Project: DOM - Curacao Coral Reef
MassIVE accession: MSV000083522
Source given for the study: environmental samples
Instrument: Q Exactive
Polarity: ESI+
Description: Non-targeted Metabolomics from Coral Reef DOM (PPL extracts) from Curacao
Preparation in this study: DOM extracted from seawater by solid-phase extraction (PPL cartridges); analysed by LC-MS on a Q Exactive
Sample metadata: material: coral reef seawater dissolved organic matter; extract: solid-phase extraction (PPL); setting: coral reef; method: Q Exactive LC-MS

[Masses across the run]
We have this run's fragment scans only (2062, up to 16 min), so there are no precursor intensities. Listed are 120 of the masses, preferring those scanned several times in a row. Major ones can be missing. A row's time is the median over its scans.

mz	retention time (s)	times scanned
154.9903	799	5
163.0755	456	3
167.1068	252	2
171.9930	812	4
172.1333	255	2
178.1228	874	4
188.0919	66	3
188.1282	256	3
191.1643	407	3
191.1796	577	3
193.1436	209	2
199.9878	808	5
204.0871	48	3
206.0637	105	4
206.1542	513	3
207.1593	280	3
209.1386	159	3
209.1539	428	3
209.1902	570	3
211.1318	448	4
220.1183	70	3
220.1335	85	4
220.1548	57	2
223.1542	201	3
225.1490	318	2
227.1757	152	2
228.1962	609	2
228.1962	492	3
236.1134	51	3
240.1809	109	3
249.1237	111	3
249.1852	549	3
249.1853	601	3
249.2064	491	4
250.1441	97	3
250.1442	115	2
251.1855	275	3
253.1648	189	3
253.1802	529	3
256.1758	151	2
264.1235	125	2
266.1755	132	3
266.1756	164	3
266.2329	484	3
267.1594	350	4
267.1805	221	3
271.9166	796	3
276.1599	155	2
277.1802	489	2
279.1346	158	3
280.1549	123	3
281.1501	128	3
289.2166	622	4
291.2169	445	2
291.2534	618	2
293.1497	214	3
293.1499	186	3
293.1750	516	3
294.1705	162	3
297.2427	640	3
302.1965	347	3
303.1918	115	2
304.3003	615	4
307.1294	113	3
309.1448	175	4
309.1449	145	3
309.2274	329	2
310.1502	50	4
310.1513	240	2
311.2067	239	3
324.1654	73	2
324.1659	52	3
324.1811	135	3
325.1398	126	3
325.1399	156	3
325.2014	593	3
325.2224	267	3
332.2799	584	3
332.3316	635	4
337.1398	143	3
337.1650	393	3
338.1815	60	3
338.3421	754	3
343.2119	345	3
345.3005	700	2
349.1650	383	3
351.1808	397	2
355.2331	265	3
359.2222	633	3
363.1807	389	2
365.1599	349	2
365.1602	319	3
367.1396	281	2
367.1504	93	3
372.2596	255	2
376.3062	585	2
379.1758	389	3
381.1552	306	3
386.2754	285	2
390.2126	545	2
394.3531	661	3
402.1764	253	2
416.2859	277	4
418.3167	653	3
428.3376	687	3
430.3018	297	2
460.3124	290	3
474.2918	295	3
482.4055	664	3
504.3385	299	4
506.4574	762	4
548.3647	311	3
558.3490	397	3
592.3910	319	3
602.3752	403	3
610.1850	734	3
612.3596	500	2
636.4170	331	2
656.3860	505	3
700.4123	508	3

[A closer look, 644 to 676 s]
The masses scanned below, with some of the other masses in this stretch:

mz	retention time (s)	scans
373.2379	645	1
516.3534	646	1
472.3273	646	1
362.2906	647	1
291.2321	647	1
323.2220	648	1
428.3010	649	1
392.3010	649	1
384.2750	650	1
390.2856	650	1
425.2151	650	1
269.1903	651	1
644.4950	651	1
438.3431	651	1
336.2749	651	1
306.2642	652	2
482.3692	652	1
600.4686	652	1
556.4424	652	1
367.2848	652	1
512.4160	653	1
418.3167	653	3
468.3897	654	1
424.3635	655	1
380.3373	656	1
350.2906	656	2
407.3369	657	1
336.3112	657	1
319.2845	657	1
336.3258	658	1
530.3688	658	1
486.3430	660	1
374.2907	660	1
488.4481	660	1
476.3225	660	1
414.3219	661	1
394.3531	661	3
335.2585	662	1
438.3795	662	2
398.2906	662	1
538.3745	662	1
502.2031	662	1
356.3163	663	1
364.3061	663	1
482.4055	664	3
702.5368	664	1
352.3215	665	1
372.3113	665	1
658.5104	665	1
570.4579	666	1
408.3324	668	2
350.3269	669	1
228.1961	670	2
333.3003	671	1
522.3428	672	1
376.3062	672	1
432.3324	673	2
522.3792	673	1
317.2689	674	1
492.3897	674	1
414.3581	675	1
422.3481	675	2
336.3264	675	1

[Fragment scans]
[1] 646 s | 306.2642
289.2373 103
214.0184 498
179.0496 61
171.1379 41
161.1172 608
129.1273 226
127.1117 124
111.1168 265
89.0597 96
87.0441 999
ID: Likely formula C16H32O4 ([M+NH4]+, ion C16H36NO4+). Estimated probability 0.86.
Peak assignments: 87.0441 C4H7O2+; 111.1168 C8H15+; 127.1117 C8H15O+; 129.1273 C8H17O+ loss of C8H19NO3; 161.1172 C8H17O3+ loss of C8H19NO; 289.2373 C16H33O4+ loss of NH3

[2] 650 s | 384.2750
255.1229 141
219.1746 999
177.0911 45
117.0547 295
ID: Ion formula C21H38NO5+; adduct and structure open. Estimated probability 0.94. Class: Benzene and substituted derivatives.
Peak assignments: 117.0547 C5H9O3+; 177.0911 C11H13O2+; 219.1746 C15H23O+ loss of C6H15NO4; 255.1229 C13H19O5+ loss of C8H19N

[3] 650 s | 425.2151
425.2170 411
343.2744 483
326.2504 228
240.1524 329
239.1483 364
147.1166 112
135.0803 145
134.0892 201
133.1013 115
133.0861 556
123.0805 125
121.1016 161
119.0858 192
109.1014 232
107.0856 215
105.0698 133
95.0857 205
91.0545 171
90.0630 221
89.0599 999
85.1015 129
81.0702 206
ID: Best ion formula, uncertain: C20H34NaO8+. This scan alone may not settle the call. Estimated probability 0.80.
Peak assignments: 81.0702 C6H9+; 85.1015 C6H13+; 89.0599 C4H9O2+; 91.0545 C7H7+; 95.0857 C7H11+; 105.0698 C8H9+; 107.0856 C8H11+; 109.1014 C8H13+; 119.0858 C9H11+; 121.1016 C9H13+; 123.0805 C8H11O+; 133.0861 C6H13O3+; 133.1013 C10H13+; 135.0803 C9H11O+; 147.1166 C11H15+; 239.1483 C10H23O6+ loss of C10H11NaO2; 425.2170 precursor

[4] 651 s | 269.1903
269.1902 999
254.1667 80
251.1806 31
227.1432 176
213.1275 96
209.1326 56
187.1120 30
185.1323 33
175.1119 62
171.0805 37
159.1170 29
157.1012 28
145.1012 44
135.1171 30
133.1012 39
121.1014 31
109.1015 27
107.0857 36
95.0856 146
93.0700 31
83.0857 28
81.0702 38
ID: Ion formula C19H25O+; adduct and structure open. Estimated probability 1.00.
Peak assignments: 81.0702 C6H9+ loss of C13H16O; 83.0857 C6H11+ loss of C13H14O; 93.0700 C7H9+ loss of C12H16O; 95.0856 C7H11+ loss of C12H14O; 107.0857 C8H11+ loss of C11H14O; 109.1015 C8H13+ loss of C11H12O; 121.1014 C9H13+ loss of C10H12O; 133.1012 C10H13+ loss of C9H12O; 135.1171 C10H15+ loss of C9H10O; 145.1012 C11H13+ loss of C8H12O; 157.1012 C12H13+ loss of C7H12O; 159.1170 C12H15+ loss of C7H10O; 171.0805 C12H11O+ loss of C7H14; 175.1119 C12H15O+ loss of C7H10; 185.1323 C14H17+ loss of C5H8O; 187.1120 C13H15O+ loss of C6H10; 209.1326 C16H17+ loss of C3H8O; 213.1275 C15H17O+ loss of C4H8; 227.1432 C16H19O+ loss of C3H6; 254.1667 C18H22O+•; 269.1902 precursor

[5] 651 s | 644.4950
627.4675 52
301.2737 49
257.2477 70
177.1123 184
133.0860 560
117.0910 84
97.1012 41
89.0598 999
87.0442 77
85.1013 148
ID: Tentatively CCCCCCCCCCCCOCCOCCOCCOCCOCCOCCOCCOCCOCCOCCO or a related isomer (C32H66O11, [M+NH4]+). Estimated probability 0.67. Class: Organooxygen compounds.
Peak assignments: 85.1013 C6H13+; 87.0442 C4H7O2+; 89.0598 C4H9O2+; 97.1012 C7H13+; 117.0910 C6H13O2+; 133.0860 C6H13O3+; 177.1123 C8H17O4+; 257.2477 C16H33O2+; 301.2737 C18H37O3+; 627.4675 C32H67O11+ loss of NH3

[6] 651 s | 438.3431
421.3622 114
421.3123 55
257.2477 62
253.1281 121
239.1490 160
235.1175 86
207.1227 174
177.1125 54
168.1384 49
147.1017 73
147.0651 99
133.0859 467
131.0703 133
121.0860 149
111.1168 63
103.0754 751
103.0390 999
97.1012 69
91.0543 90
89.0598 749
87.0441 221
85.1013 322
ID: Likely formula C22H44O7 ([M+NH4]+, ion C22H48NO7+). Estimated probability 0.92.
Peak assignments: 85.1013 C6H13+; 87.0441 C4H7O2+; 89.0598 C4H9O2+; 91.0543 C7H7+; 97.1012 C7H13+; 103.0390 C4H7O3+; 103.0754 C5H11O2+; 111.1168 C8H15+; 121.0860 C5H13O3+; 131.0703 C6H11O3+; 133.0859 C6H13O3+; 147.0651 C6H11O4+; 147.1017 C7H15O3+; 168.1384 C10H18NO+; 177.1125 C8H17O4+; 207.1227 C9H19O5+; 235.1175 C10H19O6+; 239.1490 C10H23O6+ loss of C12H25NO; 253.1281 C10H21O7+ loss of C12H27N; 257.2477 C16H33O2+ loss of C6H15NO5

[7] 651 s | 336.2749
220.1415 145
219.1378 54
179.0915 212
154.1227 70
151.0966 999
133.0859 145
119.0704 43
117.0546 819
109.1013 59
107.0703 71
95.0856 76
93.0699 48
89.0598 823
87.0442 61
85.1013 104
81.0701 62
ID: Likely formula C17H34O5 ([M+NH4]+, ion C17H38NO5+). Estimated probability 0.96.
Peak assignments: 81.0701 C6H9+; 85.1013 C6H13+; 87.0442 C4H7O2+; 93.0699 C7H9+; 95.0856 C7H11+; 107.0703 C4H11O3+; 109.1013 C8H13+; 117.0546 C5H9O3+; 119.0704 C5H11O3+; 151.0966 C6H15O4+ loss of C11H23NO; 154.1227 C9H16NO+; 179.0915 C7H15O5+ loss of C10H23N

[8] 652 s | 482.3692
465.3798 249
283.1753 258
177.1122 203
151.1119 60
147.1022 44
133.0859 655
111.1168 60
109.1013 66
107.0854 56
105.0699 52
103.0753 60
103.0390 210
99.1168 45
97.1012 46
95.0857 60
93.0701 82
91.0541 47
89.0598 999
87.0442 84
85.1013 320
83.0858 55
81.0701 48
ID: Likely formula C24H48O8 ([M+NH4]+, ion C24H52NO8+). Estimated probability 0.80.
Candidates for C24H48O8 [M+NH4]+, with the chance of each: 24% 3,6,9,12,15,18-Hexaoxatriacontanoic acid, CCCCCCCCCCCCOCCOCCOCCOCCOCCOCC(=O)O; 76% not listed
Peak assignments: 81.0701 C6H9+; 83.0858 C6H11+; 85.1013 C6H13+; 87.0442 C4H7O2+; 89.0598 C4H9O2+; 91.0541 C7H7+; 93.0701 C7H9+; 95.0857 C7H11+; 97.1012 C7H13+; 99.1168 C7H15+; 103.0390 C4H7O3+; 103.0753 C5H11O2+; 105.0699 C8H9+; 107.0854 C8H11+; 109.1013 C8H13+; 111.1168 C8H15+; 133.0859 C6H13O3+; 147.1022 C7H15O3+; 151.1119 C10H15O+; 177.1122 C8H17O4+; 283.1753 C12H27O7+ loss of C12H25NO

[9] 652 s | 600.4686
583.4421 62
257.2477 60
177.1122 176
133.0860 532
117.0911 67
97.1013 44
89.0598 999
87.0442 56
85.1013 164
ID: Tentatively CCCCCCCCCCOCC(C)OCC(C)OCCOCCOCCOCCOCCOCCOCCO or a related isomer (C30H62O10, [M+NH4]+). Estimated probability 0.50. Class: Organooxygen compounds.
Peak assignments: 85.1013 C6H13+; 87.0442 C4H7O2+; 89.0598 C4H9O2+; 97.1013 C7H13+; 117.0911 C6H13O2+; 133.0860 C6H13O3+; 177.1122 C8H17O4+; 257.2477 C16H33O2+; 583.4421 C30H63O10+ loss of NH3

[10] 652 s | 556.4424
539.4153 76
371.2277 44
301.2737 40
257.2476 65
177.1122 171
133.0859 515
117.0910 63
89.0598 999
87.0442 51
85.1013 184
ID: Tentatively Octaethylene glycol monododecyl ether, CCCCCCCCCCCCOCCOCCOCCOCCOCCOCCOCCOCCO or a related isomer (C28H58O9, [M+NH4]+). Estimated probability 0.58. Class: Organooxygen compounds.
Peak assignments: 85.1013 C6H13+; 87.0442 C4H7O2+; 89.0598 C4H9O2+; 117.0910 C6H13O2+; 133.0859 C6H13O3+; 177.1122 C8H17O4+; 257.2476 C16H33O2+; 301.2737 C18H37O3+; 371.2277 C16H35O9+ loss of C12H27N; 539.4153 C28H59O9+ loss of NH3

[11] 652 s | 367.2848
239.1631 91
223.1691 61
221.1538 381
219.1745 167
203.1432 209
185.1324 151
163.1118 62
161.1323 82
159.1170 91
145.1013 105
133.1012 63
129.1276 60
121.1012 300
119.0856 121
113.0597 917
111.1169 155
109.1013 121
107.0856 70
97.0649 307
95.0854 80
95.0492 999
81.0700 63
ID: Ion formula C22H39O4+; adduct and structure open. Estimated probability 0.95.
Peak assignments: 81.0700 C6H9+; 95.0492 C6H7O+; 95.0854 C7H11+; 97.0649 C6H9O+; 107.0856 C8H11+; 109.1013 C8H13+; 111.1169 C8H15+; 113.0597 C6H9O2+; 119.0856 C9H11+; 121.1012 C9H13+; 129.1276 C8H17O+; 133.1012 C10H13+; 145.1013 C11H13+; 159.1170 C12H15+; 161.1323 C12H17+; 163.1118 C11H15O+; 185.1324 C14H17+; 219.1745 C15H23O+ loss of C7H16O3; 221.1538 C14H21O2+ loss of C8H18O2; 223.1691 C14H23O2+ loss of C8H16O2

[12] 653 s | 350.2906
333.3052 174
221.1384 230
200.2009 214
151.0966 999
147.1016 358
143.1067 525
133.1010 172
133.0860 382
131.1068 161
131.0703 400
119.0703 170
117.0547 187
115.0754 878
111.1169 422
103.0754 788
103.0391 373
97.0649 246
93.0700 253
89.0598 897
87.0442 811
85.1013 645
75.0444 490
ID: Best ion formula, uncertain: C18H40NO5+. Estimated probability 0.54.
Peak assignments: 75.0444 C3H7O2+; 85.1013 C6H13+; 87.0442 C4H7O2+; 93.0700 C7H9+; 97.0649 C6H9O+; 103.0391 C4H7O3+; 103.0754 C5H11O2+; 111.1169 C8H15+; 115.0754 C6H11O2+; 117.0547 C5H9O3+; 119.0703 C5H11O3+; 131.0703 C6H11O3+; 131.1068 C7H15O2+; 133.1010 C10H13+; 143.1067 C8H15O2+; 147.1016 C7H15O3+; 151.0966 C6H15O4+ loss of C12H25NO; 200.2009 C12H26NO+ loss of C6H14O4

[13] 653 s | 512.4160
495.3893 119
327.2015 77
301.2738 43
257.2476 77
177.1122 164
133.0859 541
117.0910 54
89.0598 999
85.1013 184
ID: Tentatively Dodecylheptaglycol, CCCCCCCCCCCCOCCOCCOCCOCCOCCOCCOCCO or a related isomer (C26H54O8, [M+NH4]+). Estimated probability 0.56. Class: Organooxygen compounds.
Peak assignments: 85.1013 C6H13+; 89.0598 C4H9O2+; 117.0910 C6H13O2+; 133.0859 C6H13O3+; 177.1122 C8H17O4+; 257.2476 C16H33O2+; 327.2015 C14H31O8+ loss of C12H27N; 495.3893 C26H55O8+ loss of NH3

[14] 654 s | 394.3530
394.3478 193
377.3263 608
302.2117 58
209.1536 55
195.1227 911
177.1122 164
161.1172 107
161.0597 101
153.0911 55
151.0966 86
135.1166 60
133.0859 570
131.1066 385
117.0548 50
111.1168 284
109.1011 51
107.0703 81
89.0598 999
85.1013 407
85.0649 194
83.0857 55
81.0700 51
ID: Likely formula C21H44O5 ([M+NH4]+, ion C21H48NO5+). Estimated probability 0.91. Class: Organooxygen compounds. This scan alone may not settle the call.
Candidates for C21H44O5 [M+NH4]+, with the chance of each: 12% 2-[2-[2-(2-tridecoxyethoxy)ethoxy]ethoxy]ethanol, CCCCCCCCCCCCCOCCOCCOCCOCCO; 6% 2-[2-[2-(2-tridecan-7-yloxyethoxy)ethoxy]ethoxy]ethanol, CCCCCCC(CCCCCC)OCCOCCOCCOCCO; 4% CCCCCCCCCCCC(C)OCCOCCOCCOCCO (in silico); 78% not listed
Peak assignments: 81.0700 C6H9+; 83.0857 C6H11+; 85.0649 C5H9O+; 85.1013 C6H13+; 107.0703 C4H11O3+; 109.1011 C8H13+; 111.1168 C8H15+; 117.0548 C5H9O3+; 131.1066 C7H15O2+; 135.1166 C10H15+; 151.0966 C6H15O4+; 153.0911 C9H13O2+; 161.1172 C8H17O3+; 195.1227 C8H19O5+ loss of C13H29N; 209.1536 C13H21O2+; 377.3263 C21H45O5+ loss of NH3

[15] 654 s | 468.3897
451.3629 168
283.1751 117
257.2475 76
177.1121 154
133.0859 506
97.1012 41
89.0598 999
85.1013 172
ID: Likely formula C24H50O7 ([M+NH4]+, ion C24H54NO7+). Estimated probability 0.82. Class: Organooxygen compounds.
Candidates for C24H50O7 [M+NH4]+, with the chance of each: 33% Hexaethylene glycol monododecyl ether, CCCCCCCCCCCCOCCOCCOCCOCCOCCOCCO; 5% CCCCCCCCCCC(C)OCCOCCOCCOCCOCCOCCO (in silico); 62% not listed
Peak assignments: 85.1013 C6H13+; 97.1012 C7H13+; 257.2475 C16H33O2+; 283.1751 C12H27O7+ loss of C12H27N; 451.3629 C24H51O7+ loss of NH3

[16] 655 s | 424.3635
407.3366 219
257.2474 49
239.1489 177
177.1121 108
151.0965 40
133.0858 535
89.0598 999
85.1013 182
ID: Likely Laureth-5, CCCCCCCCCCCCOCCOCCOCCOCCOCCO or a close isomer (C22H46O6, [M+NH4]+). Estimated probability 0.82. Class: Organooxygen compounds.
Peak assignments: 85.1013 C6H13+; 151.0965 C6H15O4+; 239.1489 C10H23O6+ loss of C12H27N; 407.3366 C22H47O6+ loss of NH3

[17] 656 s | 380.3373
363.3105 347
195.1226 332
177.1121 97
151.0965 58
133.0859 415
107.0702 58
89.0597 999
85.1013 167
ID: Likely 3,6,9,12-Tetraoxatetracosan-1-ol, CCCCCCCCCCCCOCCOCCOCCOCCO or a close isomer (C20H42O5, [M+NH4]+). Estimated probability 0.83. Class: Organooxygen compounds.
Peak assignments: 85.1013 C6H13+; 107.0702 C4H11O3+; 151.0965 C6H15O4+; 195.1226 C8H19O5+ loss of C12H27N; 363.3105 C20H43O5+ loss of NH3

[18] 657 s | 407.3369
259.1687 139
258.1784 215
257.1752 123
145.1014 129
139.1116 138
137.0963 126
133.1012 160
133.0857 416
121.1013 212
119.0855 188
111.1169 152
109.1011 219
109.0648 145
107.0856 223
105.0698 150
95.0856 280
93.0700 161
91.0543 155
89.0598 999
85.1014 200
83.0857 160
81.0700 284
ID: Comes out with scan 16, and together they fit one molecule, C22H46O6, as [M+NH4]+ there and [M+H]+ here. Tentatively Laureth-5, CCCCCCCCCCCCOCCOCCOCCOCCOCCO or a related isomer (C22H46O6, [M+H]+). Estimated probability 0.52. Class: Organooxygen compounds.
Candidates for C22H46O6 [M+H]+, with the chance of each: 28% Laureth-5, CCCCCCCCCCCCOCCOCCOCCOCCOCCO; 72% not listed
Peak assignments: 81.0700 C6H9+; 83.0857 C6H11+; 85.1014 C6H13+; 91.0543 C7H7+; 93.0700 C7H9+; 95.0856 C7H11+; 105.0698 C8H9+; 107.0856 C8H11+; 109.0648 C7H9O+; 109.1011 C8H13+; 111.1169 C8H15+; 119.0855 C9H11+; 121.1013 C9H13+; 133.1012 C10H13+; 137.0963 C9H13O+; 139.1116 C9H15O+; 145.1014 C11H13+

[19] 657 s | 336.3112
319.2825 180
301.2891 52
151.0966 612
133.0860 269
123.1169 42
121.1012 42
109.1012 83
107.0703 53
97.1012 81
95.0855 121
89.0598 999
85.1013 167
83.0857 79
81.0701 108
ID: Likely Triethylene Glycol Monododecyl Ether, CCCCCCCCCCCCOCCOCCOCCO or a close isomer (C18H38O4, [M+NH4]+). Estimated probability 0.70. Class: Organooxygen compounds.
Peak assignments: 81.0701 C6H9+; 83.0857 C6H11+; 85.1013 C6H13+; 95.0855 C7H11+; 97.1012 C7H13+; 107.0703 C4H11O3+; 109.1012 C8H13+; 121.1012 C9H13+; 123.1169 C9H15+; 151.0966 C6H15O4+ loss of C12H27N

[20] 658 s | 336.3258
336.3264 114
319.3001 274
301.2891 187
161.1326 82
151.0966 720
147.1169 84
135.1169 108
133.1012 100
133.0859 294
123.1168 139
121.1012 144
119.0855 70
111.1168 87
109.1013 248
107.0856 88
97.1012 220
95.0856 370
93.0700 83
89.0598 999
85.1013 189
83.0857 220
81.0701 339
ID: Best ion formula, uncertain: C22H42NO+. Estimated probability 0.87.
Peak assignments: 81.0701 C6H9+; 83.0857 C6H11+; 85.1013 C6H13+; 93.0700 C7H9+; 95.0856 C7H11+; 97.1012 C7H13+; 107.0856 C8H11+; 109.1013 C8H13+; 111.1168 C8H15+; 119.0855 C9H11+; 121.1012 C9H13+; 123.1168 C9H15+; 133.1012 C10H13+; 135.1169 C10H15+; 147.1169 C11H15+; 161.1326 C12H17+; 301.2891 C22H37+ loss of H2O + NH3; 319.3001 C22H39O+ loss of NH3; 336.3264 precursor

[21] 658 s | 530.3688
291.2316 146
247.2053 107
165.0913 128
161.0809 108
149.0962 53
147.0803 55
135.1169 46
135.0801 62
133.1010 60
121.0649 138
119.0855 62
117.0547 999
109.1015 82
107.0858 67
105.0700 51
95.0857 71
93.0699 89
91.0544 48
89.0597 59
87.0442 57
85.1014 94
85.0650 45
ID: Tentatively CCCCCCCCCc1ccc(OCCOCCOCCOCCOCCOCC(=O)OC)cc1 or a related isomer (C28H48O8, [M+NH4]+). Estimated probability 0.51.
Candidates for C28H48O8 [M+NH4]+, with the chance of each: 27% CCCCCCCCCc1ccc(OCCOCCOCCOCCOCCOCC(=O)OC)cc1; 9% CCCCCCC(C)(C)c1ccc(OCCOCCOCCOCCOCCOCC(=O)OC)cc1 (in silico); 64% not listed
Peak assignments: 85.0650 C5H9O+; 85.1014 C6H13+; 87.0442 C4H7O2+; 91.0544 C7H7+; 93.0699 C7H9+; 95.0857 C7H11+; 105.0700 C8H9+; 107.0858 C8H11+; 109.1015 C8H13+; 117.0547 C5H9O3+; 119.0855 C9H11+; 121.0649 C8H9O+; 133.1010 C10H13+; 135.0801 C9H11O+; 135.1169 C10H15+; 147.0803 C10H11O+; 149.0962 C10H13O+; 161.0809 C7H13O4+; 165.0913 C10H13O2+; 247.2053 C17H27O+; 291.2316 C19H31O2+

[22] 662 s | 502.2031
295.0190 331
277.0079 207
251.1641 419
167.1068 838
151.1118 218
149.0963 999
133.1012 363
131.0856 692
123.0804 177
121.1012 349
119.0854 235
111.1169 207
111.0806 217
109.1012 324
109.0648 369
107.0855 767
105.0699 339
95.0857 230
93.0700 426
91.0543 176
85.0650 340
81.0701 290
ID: Fragments with one fitting formula: 167.1068 C10H15O2+, 151.1118 C10H15O+, 149.0963 C10H13O+, 133.1012 C10H13+, 131.0856 C10H11+, 123.0804 C8H11O+, 121.1012 C9H13+, 119.0854 C9H11+, 111.1169 C8H15+, 111.0806 C7H11O+, 109.1012 C8H13+, 109.0648 C7H9O+, 107.0855 C8H11+, 105.0699 C8H9+, 95.0857 C7H11+, 93.0700 C7H9+, 91.0543 C7H7+, 85.0650 C5H9O+, 81.0701 C6H9+. Commonly read as 91.0543 (benzyl or tropylium), though other structures fit. Formula candidates: C33H28NO4+, score 0.16.

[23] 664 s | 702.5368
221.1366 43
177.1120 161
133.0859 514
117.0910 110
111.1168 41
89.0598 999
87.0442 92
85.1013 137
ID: Likely formula C35H72O12 ([M+NH4]+, ion C35H76NO12+). Estimated probability 0.79.
Candidates for C35H72O12 [M+NH4]+, with the chance of each: 47% CCCCCCCCCCCCCOCCOCCOCCOCCOCCOCCOCCOCCOCCOCCOCCO; 4% CC(C)CCCCCCCCCCOCCOCCOCCOCCOCCOCCOCCOCCOCCOCCOCCO; 49% not listed
Peak assignments: 85.1013 C6H13+; 87.0442 C4H7O2+; 89.0598 C4H9O2+; 111.1168 C8H15+; 117.0910 C6H13O2+; 133.0859 C6H13O3+; 177.1120 C8H17O4+

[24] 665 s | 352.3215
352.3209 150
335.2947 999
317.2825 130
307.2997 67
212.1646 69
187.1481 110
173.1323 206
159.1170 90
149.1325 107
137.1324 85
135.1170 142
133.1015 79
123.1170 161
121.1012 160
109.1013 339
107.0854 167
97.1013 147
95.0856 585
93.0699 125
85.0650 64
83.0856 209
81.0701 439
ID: A weak lead: FA 22:3, C22H38O2, [M+NH4]+. Estimated probability 0.54.
Peak assignments: 81.0701 C6H9+; 83.0856 C6H11+; 85.0650 C5H9O+; 93.0699 C7H9+; 95.0856 C7H11+; 97.1013 C7H13+; 107.0854 C8H11+; 109.1013 C8H13+; 121.1012 C9H13+; 123.1170 C9H15+; 133.1015 C10H13+; 135.1170 C10H15+; 137.1324 C10H17+; 149.1325 C11H17+; 159.1170 C12H15+; 173.1323 C13H17+; 187.1481 C14H19+; 212.1646 C12H22NO2+ loss of C10H20; 307.2997 C21H39O+ loss of CH3NO; 335.2947 C22H39O2+ loss of NH3; 352.3209 precursor

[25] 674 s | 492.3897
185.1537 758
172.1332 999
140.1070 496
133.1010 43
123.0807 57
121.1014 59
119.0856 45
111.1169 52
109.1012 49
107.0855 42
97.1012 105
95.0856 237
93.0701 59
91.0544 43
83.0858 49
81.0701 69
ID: Best ion formula, uncertain: C26H54NO7+. Estimated probability 0.57.
Peak assignments: 81.0701 C6H9+; 83.0858 C6H11+; 91.0544 C7H7+; 93.0701 C7H9+; 95.0856 C7H11+; 97.1012 C7H13+; 107.0855 C8H11+; 109.1012 C8H13+; 111.1169 C8H15+; 119.0856 C9H11+; 121.1014 C9H13+; 123.0807 C8H11O+; 133.1010 C10H13+; 172.1332 C9H18NO2+; 185.1537 C11H21O2+

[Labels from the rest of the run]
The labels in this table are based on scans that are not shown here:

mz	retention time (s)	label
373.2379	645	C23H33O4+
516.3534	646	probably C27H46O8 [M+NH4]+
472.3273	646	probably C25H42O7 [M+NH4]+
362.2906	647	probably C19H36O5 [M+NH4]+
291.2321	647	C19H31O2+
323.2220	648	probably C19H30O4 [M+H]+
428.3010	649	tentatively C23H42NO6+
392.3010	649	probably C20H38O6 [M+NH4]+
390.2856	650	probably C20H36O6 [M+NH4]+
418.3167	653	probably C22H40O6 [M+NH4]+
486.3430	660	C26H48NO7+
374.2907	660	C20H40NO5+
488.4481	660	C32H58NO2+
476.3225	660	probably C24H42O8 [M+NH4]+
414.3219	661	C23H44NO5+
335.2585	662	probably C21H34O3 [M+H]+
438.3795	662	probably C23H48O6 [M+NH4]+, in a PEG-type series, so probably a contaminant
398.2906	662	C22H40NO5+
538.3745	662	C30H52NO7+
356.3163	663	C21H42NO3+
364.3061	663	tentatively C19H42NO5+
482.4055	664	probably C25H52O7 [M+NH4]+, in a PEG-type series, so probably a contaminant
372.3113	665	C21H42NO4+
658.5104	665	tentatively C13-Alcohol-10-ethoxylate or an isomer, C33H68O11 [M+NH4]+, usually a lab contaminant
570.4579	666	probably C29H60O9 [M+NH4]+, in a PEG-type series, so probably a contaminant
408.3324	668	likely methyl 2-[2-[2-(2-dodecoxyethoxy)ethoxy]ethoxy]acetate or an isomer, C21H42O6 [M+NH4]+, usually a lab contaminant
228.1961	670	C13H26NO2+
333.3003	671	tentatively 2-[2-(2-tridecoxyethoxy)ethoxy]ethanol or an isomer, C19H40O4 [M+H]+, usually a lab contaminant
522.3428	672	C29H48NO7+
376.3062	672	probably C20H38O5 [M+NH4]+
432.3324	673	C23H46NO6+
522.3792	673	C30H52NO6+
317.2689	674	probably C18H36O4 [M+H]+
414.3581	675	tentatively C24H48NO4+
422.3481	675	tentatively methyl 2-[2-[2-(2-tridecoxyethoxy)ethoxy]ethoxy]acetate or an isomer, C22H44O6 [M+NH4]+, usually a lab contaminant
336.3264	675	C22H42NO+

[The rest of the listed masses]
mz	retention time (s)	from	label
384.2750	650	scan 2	C21H38NO5+
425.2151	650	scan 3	tentatively C20H34NaO8+
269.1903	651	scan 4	C19H25O+
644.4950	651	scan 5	tentatively CCCCCCCCCCCCOCCOCCOCCOCCOCCOCCOCCOCCOCCOCCO or an isomer, C32H66O11 [M+NH4]+, usually a lab contaminant
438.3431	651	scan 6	probably C22H44O7 [M+NH4]+
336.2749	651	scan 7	probably C17H34O5 [M+NH4]+
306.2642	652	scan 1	probably C16H32O4 [M+NH4]+
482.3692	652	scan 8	probably C24H48O8 [M+NH4]+
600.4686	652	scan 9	tentatively CCCCCCCCCCOCC(C)OCC(C)OCCOCCOCCOCCOCCOCCOCCO or an isomer, C30H62O10 [M+NH4]+, usually a lab contaminant
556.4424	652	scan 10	tentatively Octaethylene glycol monododecyl ether or an isomer, C28H58O9 [M+NH4]+, usually a lab contaminant
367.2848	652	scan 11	C22H39O4+
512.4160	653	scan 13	tentatively Dodecylheptaglycol or an isomer, C26H54O8 [M+NH4]+, usually a lab contaminant
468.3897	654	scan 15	probably C24H50O7 [M+NH4]+, in a PEG-type series, so probably a contaminant
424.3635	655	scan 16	likely Laureth-5 or an isomer, C22H46O6 [M+NH4]+, usually a lab contaminant
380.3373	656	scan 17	likely 3,6,9,12-Tetraoxatetracosan-1-ol or an isomer, C20H42O5 [M+NH4]+, usually a lab contaminant
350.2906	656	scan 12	tentatively C18H40NO5+
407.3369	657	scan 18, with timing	probably [M+H]+ of the molecule that gives 424.3635 (likely Laureth-5 or an isomer), usually a lab contaminant
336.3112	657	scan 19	likely Triethylene Glycol Monododecyl Ether or an isomer, C18H38O4 [M+NH4]+, usually a lab contaminant
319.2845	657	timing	probably [M+H]+ of the molecule that gives 336.3112 (likely Triethylene Glycol Monododecyl Ether or an isomer), usually a lab contaminant
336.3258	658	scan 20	tentatively C22H42NO+
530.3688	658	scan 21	tentatively CCCCCCCCCc1ccc(OCCOCCOCCOCCOCCOCC(=O)OC)cc1 or an isomer, C28H48O8 [M+NH4]+, usually a lab contaminant
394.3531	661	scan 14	probably C21H44O5 [M+NH4]+, in a PEG-type series, so probably a contaminant
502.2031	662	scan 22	not assigned
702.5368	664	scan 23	probably C35H72O12 [M+NH4]+
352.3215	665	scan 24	tentatively FA 22:3, C22H38O2 [M+NH4]+
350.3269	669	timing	probably [M+NH4]+ of the molecule that gives 333.3003 (tentatively 2-[2-(2-tridecoxyethoxy)ethoxy]ethanol or an isomer), usually a lab contaminant
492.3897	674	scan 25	tentatively C26H54NO7+

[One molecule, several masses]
- At 655 s, 2 masses probably come from one molecule, likely Laureth-5 or an isomer (C22H46O6), usually a lab contaminant: 424.3635 [M+NH4]+ and 407.3369 [M+H]+.
- At 657 s, 2 masses probably come from one molecule, likely Triethylene Glycol Monododecyl Ether or an isomer (C18H38O4), usually a lab contaminant: 336.3112 [M+NH4]+ and 319.2845 [M+H]+.
- At 671 s, 2 masses probably come from one molecule, tentatively 2-[2-(2-tridecoxyethoxy)ethoxy]ethanol or an isomer (C19H40O4), usually a lab contaminant: 333.3003 [M+H]+ and 350.3269 [M+NH4]+.